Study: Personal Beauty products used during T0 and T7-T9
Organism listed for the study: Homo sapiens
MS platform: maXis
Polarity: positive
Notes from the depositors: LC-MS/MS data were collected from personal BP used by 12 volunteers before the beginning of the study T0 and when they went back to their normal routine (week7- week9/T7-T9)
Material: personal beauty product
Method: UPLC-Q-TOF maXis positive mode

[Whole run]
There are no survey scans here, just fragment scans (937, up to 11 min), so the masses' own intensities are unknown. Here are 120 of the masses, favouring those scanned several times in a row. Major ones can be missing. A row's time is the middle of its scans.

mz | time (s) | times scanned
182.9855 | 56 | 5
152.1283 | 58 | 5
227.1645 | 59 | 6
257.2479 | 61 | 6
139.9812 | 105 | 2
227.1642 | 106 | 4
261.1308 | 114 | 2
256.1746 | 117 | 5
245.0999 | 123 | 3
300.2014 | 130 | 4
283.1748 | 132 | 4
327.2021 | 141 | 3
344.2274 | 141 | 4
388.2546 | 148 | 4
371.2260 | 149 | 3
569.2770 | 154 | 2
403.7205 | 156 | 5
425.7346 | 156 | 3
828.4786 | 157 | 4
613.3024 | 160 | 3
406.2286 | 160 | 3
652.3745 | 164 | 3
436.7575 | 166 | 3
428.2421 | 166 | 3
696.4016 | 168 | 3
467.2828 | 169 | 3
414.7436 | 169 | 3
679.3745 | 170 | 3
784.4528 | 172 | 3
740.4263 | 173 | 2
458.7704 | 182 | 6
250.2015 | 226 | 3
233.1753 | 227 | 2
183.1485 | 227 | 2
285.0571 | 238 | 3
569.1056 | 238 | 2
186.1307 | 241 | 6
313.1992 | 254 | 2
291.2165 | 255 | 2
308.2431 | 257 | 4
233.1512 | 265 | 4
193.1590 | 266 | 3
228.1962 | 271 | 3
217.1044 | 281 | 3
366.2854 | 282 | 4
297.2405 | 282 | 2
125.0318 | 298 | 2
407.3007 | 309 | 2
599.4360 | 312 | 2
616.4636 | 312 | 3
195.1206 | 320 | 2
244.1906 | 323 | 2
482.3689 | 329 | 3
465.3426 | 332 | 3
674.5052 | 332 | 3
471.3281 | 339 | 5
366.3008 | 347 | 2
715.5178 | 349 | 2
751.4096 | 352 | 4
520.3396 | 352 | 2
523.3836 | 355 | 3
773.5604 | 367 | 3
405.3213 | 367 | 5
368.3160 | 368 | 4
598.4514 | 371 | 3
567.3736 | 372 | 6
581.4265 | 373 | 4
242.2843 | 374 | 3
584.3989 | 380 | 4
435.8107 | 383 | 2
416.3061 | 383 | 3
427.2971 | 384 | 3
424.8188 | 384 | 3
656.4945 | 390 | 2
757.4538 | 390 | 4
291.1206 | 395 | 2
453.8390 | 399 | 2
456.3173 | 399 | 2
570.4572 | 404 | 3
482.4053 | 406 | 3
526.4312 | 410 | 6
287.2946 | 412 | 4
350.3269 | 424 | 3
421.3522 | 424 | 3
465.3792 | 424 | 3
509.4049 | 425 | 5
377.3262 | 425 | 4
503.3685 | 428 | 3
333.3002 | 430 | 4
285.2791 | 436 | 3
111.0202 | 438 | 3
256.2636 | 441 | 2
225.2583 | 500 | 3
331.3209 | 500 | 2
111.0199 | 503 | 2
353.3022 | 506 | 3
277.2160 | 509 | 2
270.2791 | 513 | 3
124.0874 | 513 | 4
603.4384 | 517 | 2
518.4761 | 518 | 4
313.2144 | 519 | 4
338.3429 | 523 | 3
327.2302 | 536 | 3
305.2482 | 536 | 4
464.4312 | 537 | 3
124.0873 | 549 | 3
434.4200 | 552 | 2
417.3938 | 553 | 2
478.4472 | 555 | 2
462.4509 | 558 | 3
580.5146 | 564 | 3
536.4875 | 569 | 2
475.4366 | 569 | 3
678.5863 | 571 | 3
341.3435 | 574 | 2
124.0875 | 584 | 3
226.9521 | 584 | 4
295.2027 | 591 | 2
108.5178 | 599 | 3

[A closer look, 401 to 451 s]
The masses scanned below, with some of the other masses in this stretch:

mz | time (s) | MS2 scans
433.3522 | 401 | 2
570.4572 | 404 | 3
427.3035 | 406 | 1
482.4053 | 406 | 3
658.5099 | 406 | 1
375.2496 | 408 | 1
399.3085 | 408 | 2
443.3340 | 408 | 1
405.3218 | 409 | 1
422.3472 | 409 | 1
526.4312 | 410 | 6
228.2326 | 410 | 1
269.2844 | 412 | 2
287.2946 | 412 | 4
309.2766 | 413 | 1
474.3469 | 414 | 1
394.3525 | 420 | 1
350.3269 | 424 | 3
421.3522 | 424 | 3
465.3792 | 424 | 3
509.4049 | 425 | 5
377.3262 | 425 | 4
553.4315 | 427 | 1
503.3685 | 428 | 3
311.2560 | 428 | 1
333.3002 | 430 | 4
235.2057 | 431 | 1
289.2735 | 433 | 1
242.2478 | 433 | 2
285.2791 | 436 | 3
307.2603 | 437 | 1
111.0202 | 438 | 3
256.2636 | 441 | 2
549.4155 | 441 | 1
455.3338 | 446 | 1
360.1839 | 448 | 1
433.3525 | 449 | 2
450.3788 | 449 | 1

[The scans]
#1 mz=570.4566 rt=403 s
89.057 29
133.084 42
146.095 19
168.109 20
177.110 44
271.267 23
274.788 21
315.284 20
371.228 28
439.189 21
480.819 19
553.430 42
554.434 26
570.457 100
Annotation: Best ion formula, uncertain: C29H64NO9+. This spectrum alone may not be enough to confirm it.

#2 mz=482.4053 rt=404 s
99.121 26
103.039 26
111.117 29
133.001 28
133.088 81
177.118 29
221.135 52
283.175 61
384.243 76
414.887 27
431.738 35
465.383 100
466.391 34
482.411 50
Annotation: Best ion formula, uncertain: C25H56NO7+. This scan alone may not settle the call. Much of the strong signal is not assigned to this ion.

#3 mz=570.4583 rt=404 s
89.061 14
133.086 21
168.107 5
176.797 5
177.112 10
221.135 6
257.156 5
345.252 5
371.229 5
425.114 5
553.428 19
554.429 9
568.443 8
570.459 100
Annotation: Fragments: 553.428 C29H61O9+, 133.086 C6H13O3+. Best ion formula, uncertain: C29H64NO9+.

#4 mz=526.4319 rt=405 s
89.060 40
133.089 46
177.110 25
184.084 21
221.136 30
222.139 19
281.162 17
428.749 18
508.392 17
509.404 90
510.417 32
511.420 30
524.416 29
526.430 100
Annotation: Best ion formula, uncertain: C27H60NO8+. This spectrum alone may not be enough to confirm it.

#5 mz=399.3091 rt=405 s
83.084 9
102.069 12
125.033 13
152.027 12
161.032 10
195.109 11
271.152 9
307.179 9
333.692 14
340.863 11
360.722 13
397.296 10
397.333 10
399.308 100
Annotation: Best ion formula, uncertain: C21H44NaO5+. This ion alone may not settle the call.

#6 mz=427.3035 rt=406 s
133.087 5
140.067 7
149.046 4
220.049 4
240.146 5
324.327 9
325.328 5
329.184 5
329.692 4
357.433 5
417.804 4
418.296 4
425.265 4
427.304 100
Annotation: Best ion formula, uncertain: C22H44NaO6+. This ion alone may not settle the call.

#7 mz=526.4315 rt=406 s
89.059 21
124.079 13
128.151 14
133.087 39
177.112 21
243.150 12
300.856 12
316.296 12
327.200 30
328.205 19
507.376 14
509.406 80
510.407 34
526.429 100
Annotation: Best ion formula, uncertain: C27H60NO8+. This spectrum alone may not be enough to confirm it.

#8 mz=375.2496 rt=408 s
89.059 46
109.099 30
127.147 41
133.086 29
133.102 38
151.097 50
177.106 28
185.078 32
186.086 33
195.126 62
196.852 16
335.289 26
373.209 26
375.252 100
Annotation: Best ion formula, uncertain: C21H36NaO4+. This ion alone may not settle the call. (p = 0.77)

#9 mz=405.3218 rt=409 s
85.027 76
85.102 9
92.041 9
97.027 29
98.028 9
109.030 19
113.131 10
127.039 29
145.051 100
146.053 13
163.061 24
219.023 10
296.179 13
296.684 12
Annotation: Fragment formulas: 163.061 C6H11O5+, 127.039 C6H7O3+, 97.027 C5H5O2+, 85.027 C4H5O2+. Ion C22H45O6+, likely [M+H]+ of C22H44O6; structure open. (p = 0.94). Likely class: Fatty Acyls.
Candidates for C22H44O6 [M+H]+, with the chance of each:
2-hexadecoxy-6-(hydroxymethyl)oxane-3,4,5-triol, CCCCCCCCCCCCCCCCOC1OC(CO)C(O)C(O)C1O: 49%
other: 51%

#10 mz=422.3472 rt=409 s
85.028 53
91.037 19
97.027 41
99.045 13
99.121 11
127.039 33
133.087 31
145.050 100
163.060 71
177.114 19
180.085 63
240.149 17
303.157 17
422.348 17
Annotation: Comes out with scan 9, and the two masses fit one molecule, C22H44O6, as [M+H]+ there and [M+NH4]+ here. The ion is then C22H48NO6+.

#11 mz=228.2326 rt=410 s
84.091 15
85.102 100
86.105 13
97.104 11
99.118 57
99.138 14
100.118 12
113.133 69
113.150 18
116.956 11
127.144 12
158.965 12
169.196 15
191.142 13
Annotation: Ion formula C14H30NO+; adduct and structure open. This scan alone may not settle the call. (p = 0.92)

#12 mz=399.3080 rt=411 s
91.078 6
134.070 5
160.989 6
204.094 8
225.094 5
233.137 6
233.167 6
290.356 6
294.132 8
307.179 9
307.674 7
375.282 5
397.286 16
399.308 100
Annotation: Ion formula C21H44NaO5+; adduct and structure open. This ion alone may not settle the call.

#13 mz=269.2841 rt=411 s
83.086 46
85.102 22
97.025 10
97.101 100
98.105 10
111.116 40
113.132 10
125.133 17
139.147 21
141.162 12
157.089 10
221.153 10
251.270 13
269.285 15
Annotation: Peaks explained: 111.116 C8H15+, 97.101 C7H13+, 83.086 C6H11+. Ion formula C18H37O+; adduct and structure open. (p = 0.99)

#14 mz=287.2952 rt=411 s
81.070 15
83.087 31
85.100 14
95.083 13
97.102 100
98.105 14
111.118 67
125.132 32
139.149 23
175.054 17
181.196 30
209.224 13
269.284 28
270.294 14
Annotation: Assigned ions: 125.132 C9H17+, 97.102 C7H13+, 83.087 C6H11+. Ion C18H39O2+, likely [M+H]+ of C18H38O2; structure open. (p = 0.92) Likely class: Fatty Acyls.

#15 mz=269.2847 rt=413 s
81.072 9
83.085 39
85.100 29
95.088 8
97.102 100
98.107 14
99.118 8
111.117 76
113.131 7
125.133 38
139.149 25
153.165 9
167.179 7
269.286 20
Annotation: Elutes with scan 14, and together they fit one molecule, C18H38O2, as [M+H]+ there and [M+H-H2O]+ here. So this ion is probably C18H37O+.

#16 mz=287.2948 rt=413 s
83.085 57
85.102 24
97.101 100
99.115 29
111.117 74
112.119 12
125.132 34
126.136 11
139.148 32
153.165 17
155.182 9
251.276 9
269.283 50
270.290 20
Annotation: Peaks explained: 269.283 C18H37O+, 139.148 C10H19+, 125.132 C9H17+, 111.117 C8H15+, 97.101 C7H13+, 83.085 C6H11+. Ion formula C18H39O2+; adduct and structure open. (p = 0.98)

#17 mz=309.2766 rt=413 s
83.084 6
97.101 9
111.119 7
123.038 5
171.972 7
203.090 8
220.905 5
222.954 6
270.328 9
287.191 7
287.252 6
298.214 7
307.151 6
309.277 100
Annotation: Elutes with scan 14, and the two masses fit one molecule, C18H38O2, as [M+H]+ there and [M+Na]+ here. From this scan alone: Best ion formula, uncertain: C20H37O2+. This scan alone may not settle the call.

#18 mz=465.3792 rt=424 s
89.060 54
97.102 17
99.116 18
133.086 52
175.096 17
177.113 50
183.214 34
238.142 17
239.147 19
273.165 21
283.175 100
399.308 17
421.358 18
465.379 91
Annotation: Assigned ions: 283.175 C12H27O7+, 239.147 C10H23O6+, 99.116 C7H15+. Best ion formula, uncertain: C25H53O7+.

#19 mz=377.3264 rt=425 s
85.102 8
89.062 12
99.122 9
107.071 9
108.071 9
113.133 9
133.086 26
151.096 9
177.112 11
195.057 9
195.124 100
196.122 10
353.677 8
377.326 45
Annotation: Fragment formulas: 195.124 C8H19O5+, 151.096 C6H15O4+. Ion C21H45O5+, likely [M+H]+ of C21H44O5; structure open. (p = 0.91).
Candidates for C21H44O5 [M+H]+, with the chance of each:
2-[2-[2-(2-tridecoxyethoxy)ethoxy]ethoxy]ethanol, CCCCCCCCCCCCCOCCOCCOCCOCCO: 38%
2-[2-[2-(2-tridecan-6-yloxyethoxy)ethoxy]ethoxy]ethanol, CCCCCCCC(CCCCC)OCCOCCOCCOCCO: 7%
2-[2-[2-(2-tridecan-5-yloxyethoxy)ethoxy]ethoxy]ethanol, CCCCCCCCC(CCCC)OCCOCCOCCOCCO: 7%
1-[2-[2-[2-(2-pentoxyethoxy)ethoxy]ethoxy]ethoxy]octane, CCCCCCCCOCCOCCOCCOCCOCCCCC: 6%
2-[2-[2-(2-tridecan-7-yloxyethoxy)ethoxy]ethoxy]ethanol, CCCCCCC(CCCCCC)OCCOCCOCCOCCO: 5%
other: 37%

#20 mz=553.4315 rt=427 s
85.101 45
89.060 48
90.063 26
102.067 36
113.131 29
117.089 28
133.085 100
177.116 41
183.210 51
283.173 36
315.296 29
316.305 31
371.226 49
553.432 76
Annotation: Fragment formulas: 371.226 C16H35O9+, 183.210 C13H27+, 133.085 C6H13O3+, 89.060 C4H9O2+. Best ion formula, uncertain: C29H61O9+. Much of the strong signal is not assigned to this ion.

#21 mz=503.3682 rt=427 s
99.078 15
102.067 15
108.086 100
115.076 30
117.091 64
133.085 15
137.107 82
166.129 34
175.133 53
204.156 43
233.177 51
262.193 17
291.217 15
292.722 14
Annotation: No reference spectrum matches. Formula: undetermined. Small ions: 137.107 C8H13N2+.

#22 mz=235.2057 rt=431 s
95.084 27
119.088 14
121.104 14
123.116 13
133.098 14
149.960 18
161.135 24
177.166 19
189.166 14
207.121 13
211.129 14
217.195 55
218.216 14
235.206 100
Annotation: Fragment formulas: 217.195 C16H25+, 123.116 C9H15+. Ion formula C16H27O+; adduct and structure open. Much of the strong signal is not assigned to this ion.

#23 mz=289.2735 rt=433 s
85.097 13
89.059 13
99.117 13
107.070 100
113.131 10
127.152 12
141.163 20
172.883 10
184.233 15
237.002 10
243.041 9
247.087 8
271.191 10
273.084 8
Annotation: Best ion formula, uncertain: C17H37O3+. This spectrum alone may not be enough to confirm it. (p = 0.61)

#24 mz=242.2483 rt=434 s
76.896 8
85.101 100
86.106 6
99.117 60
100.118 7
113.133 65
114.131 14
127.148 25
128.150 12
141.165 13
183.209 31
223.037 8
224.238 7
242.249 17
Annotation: Assigned product ions: 113.133 C8H17+, 99.117 C7H15+, 85.101 C6H13+. Ion formula C15H32NO+; adduct and structure open. (p = 0.98)

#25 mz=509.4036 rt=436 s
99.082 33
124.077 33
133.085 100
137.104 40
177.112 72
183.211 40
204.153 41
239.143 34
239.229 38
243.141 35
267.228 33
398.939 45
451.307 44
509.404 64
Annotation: Best ion formula, uncertain: C27H57O8+. This ion alone may not settle the call. Much of the strong signal is not assigned to this ion.

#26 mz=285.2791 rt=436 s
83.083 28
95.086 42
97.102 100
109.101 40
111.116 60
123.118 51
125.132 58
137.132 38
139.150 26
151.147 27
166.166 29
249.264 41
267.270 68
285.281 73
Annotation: Assigned ions: 267.270 C18H35O+, 111.116 C8H15+, 97.102 C7H13+. Ion formula C18H37O2+; adduct and structure open. (p = 0.98)

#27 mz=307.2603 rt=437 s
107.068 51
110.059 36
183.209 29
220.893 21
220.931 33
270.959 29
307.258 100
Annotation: Ion formula C18H36NaO2+; adduct and structure open. This ion alone may not settle the call.

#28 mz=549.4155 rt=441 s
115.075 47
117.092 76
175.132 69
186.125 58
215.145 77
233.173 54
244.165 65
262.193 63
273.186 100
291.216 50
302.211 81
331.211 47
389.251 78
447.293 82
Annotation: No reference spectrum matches. Formula: undetermined. Small ions: 117.092 C6H13O2+.

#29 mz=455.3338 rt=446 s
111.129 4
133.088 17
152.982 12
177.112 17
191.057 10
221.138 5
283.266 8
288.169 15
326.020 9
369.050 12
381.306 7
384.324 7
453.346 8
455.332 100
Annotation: Ion formula C24H48NaO6+; adduct and structure open. This ion alone may not settle the call.

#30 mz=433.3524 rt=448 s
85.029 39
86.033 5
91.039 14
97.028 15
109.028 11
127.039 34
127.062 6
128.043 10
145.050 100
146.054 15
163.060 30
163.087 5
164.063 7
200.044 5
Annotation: Ion C24H49O6+, likely [M+H]+ of C24H48O6; structure open. (p = 0.94).
Candidates for C24H48O6 [M+H]+, with the chance of each:
Octadecyl D-glucoside, CCCCCCCCCCCCCCCCCCOC1OC(CO)C(O)C(O)C1O: 17%
2-(hydroxymethyl)-6-(16-methylheptadecoxy)oxane-3,4,5-triol, CC(C)CCCCCCCCCCCCCCCOC1OC(CO)C(O)C(O)C1O: 3%
other: 80%

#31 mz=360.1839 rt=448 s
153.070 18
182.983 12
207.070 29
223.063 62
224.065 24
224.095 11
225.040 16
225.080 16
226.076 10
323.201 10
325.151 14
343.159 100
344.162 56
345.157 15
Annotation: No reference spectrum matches. Tentative formulas, best first: C20H27ClN3O+ 0.40. Precursor loses NH3 to 343.159.

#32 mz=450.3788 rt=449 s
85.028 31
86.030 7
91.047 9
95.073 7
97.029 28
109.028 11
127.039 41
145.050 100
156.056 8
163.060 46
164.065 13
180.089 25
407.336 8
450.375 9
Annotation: Appears at about the same time as scan 30, and the two masses fit one molecule, C24H48O6, as [M+H]+ there and [M+NH4]+ here. The ion is then C24H52NO6+.
Candidates for C24H48O6 [M+NH4]+, with the chance of each:
Octadecyl D-glucoside, CCCCCCCCCCCCCCCCCCOC1OC(CO)C(O)C(O)C1O: 14%
CC(C)CCCC(C)CCCC(C)CCCC(C)OC1OC(CO)C(O)C(O)C1O: 6%
2-(hydroxymethyl)-6-(16-methylheptadecoxy)oxane-3,4,5-triol, CC(C)CCCCCCCCCCCCCCCOC1OC(CO)C(O)C(O)C1O: 5%
other: 75%

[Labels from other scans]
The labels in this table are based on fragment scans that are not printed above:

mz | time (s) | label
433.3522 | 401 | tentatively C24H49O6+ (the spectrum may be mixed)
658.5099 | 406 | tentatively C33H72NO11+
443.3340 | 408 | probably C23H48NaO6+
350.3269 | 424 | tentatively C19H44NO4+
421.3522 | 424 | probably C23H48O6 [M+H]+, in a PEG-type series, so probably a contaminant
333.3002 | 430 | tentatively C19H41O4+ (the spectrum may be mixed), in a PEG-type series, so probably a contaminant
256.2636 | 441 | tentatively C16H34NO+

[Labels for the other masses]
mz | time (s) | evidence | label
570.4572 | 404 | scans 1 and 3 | tentatively C29H64NO9+
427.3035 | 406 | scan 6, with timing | probably [M+Na]+ of the molecule that gives 405.3218 (C22H44O6)
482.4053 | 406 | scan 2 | tentatively C25H56NO7+ (the spectrum may be mixed)
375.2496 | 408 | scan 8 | tentatively C21H36NaO4+
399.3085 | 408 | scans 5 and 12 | tentatively C21H44NaO5+
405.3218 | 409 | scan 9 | probably C22H44O6 [M+H]+
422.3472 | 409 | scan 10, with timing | probably [M+NH4]+ of the molecule that gives 405.3218 (C22H44O6)
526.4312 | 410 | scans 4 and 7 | tentatively C27H60NO8+
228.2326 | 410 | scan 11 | probably C14H30NO+
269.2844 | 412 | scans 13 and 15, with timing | probably [M+H-H2O]+ of the molecule that gives 287.2946 (C18H38O2)
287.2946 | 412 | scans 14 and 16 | probably C18H38O2 [M+H]+
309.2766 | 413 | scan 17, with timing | tentatively C20H37O2+, though it may just be [M+Na]+ of the molecule that gives 287.2946 (C18H38O2)
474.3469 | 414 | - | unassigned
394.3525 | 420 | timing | probably [M+NH4]+ of the molecule that gives 377.3262 (C21H44O5), in a PEG-type series, so probably a contaminant
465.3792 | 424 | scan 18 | tentatively C25H53O7+, in a PEG-type series, so probably a contaminant
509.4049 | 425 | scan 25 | tentatively C27H57O8+ (the spectrum may be mixed), in a PEG-type series, so probably a contaminant
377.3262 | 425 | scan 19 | probably C21H44O5 [M+H]+, in a PEG-type series, so probably a contaminant
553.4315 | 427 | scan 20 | tentatively C29H61O9+ (the spectrum may be mixed), in a PEG-type series, so probably a contaminant
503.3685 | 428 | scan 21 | unassigned
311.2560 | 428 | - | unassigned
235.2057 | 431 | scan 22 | probably C16H27O+ (the spectrum may be mixed)
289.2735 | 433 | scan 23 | tentatively C17H37O3+, in a PEG-type series, so probably a contaminant
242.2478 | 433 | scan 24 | C15H32NO+
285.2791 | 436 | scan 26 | C18H37O2+
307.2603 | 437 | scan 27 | probably C18H36NaO2+
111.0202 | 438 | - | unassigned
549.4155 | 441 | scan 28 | unassigned
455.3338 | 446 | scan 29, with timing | probably [M+Na]+ of the molecule that gives 433.3525 (C24H48O6)
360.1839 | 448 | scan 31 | unassigned
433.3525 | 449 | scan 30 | probably C24H48O6 [M+H]+
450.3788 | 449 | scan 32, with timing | probably [M+NH4]+ of the molecule that gives 433.3525 (C24H48O6)

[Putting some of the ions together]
- At 409 s, 3 masses probably come from one molecule, C22H44O6: 405.3218 [M+H]+, 427.3035 [M+Na]+ and 422.3472 [M+NH4]+.
- At 412 s, 2 masses probably come from one molecule, C18H38O2: 287.2946 [M+H]+ and 269.2844 [M+H-H2O]+.
- At 425 s, 2 masses probably come from one molecule, C21H44O5, in a PEG-type series, so probably a contaminant: 377.3262 [M+H]+ and 394.3525 [M+NH4]+.
- At 449 s, 3 masses probably come from one molecule, C24H48O6: 433.3525 [M+H]+, 455.3338 [M+Na]+ and 450.3788 [M+NH4]+.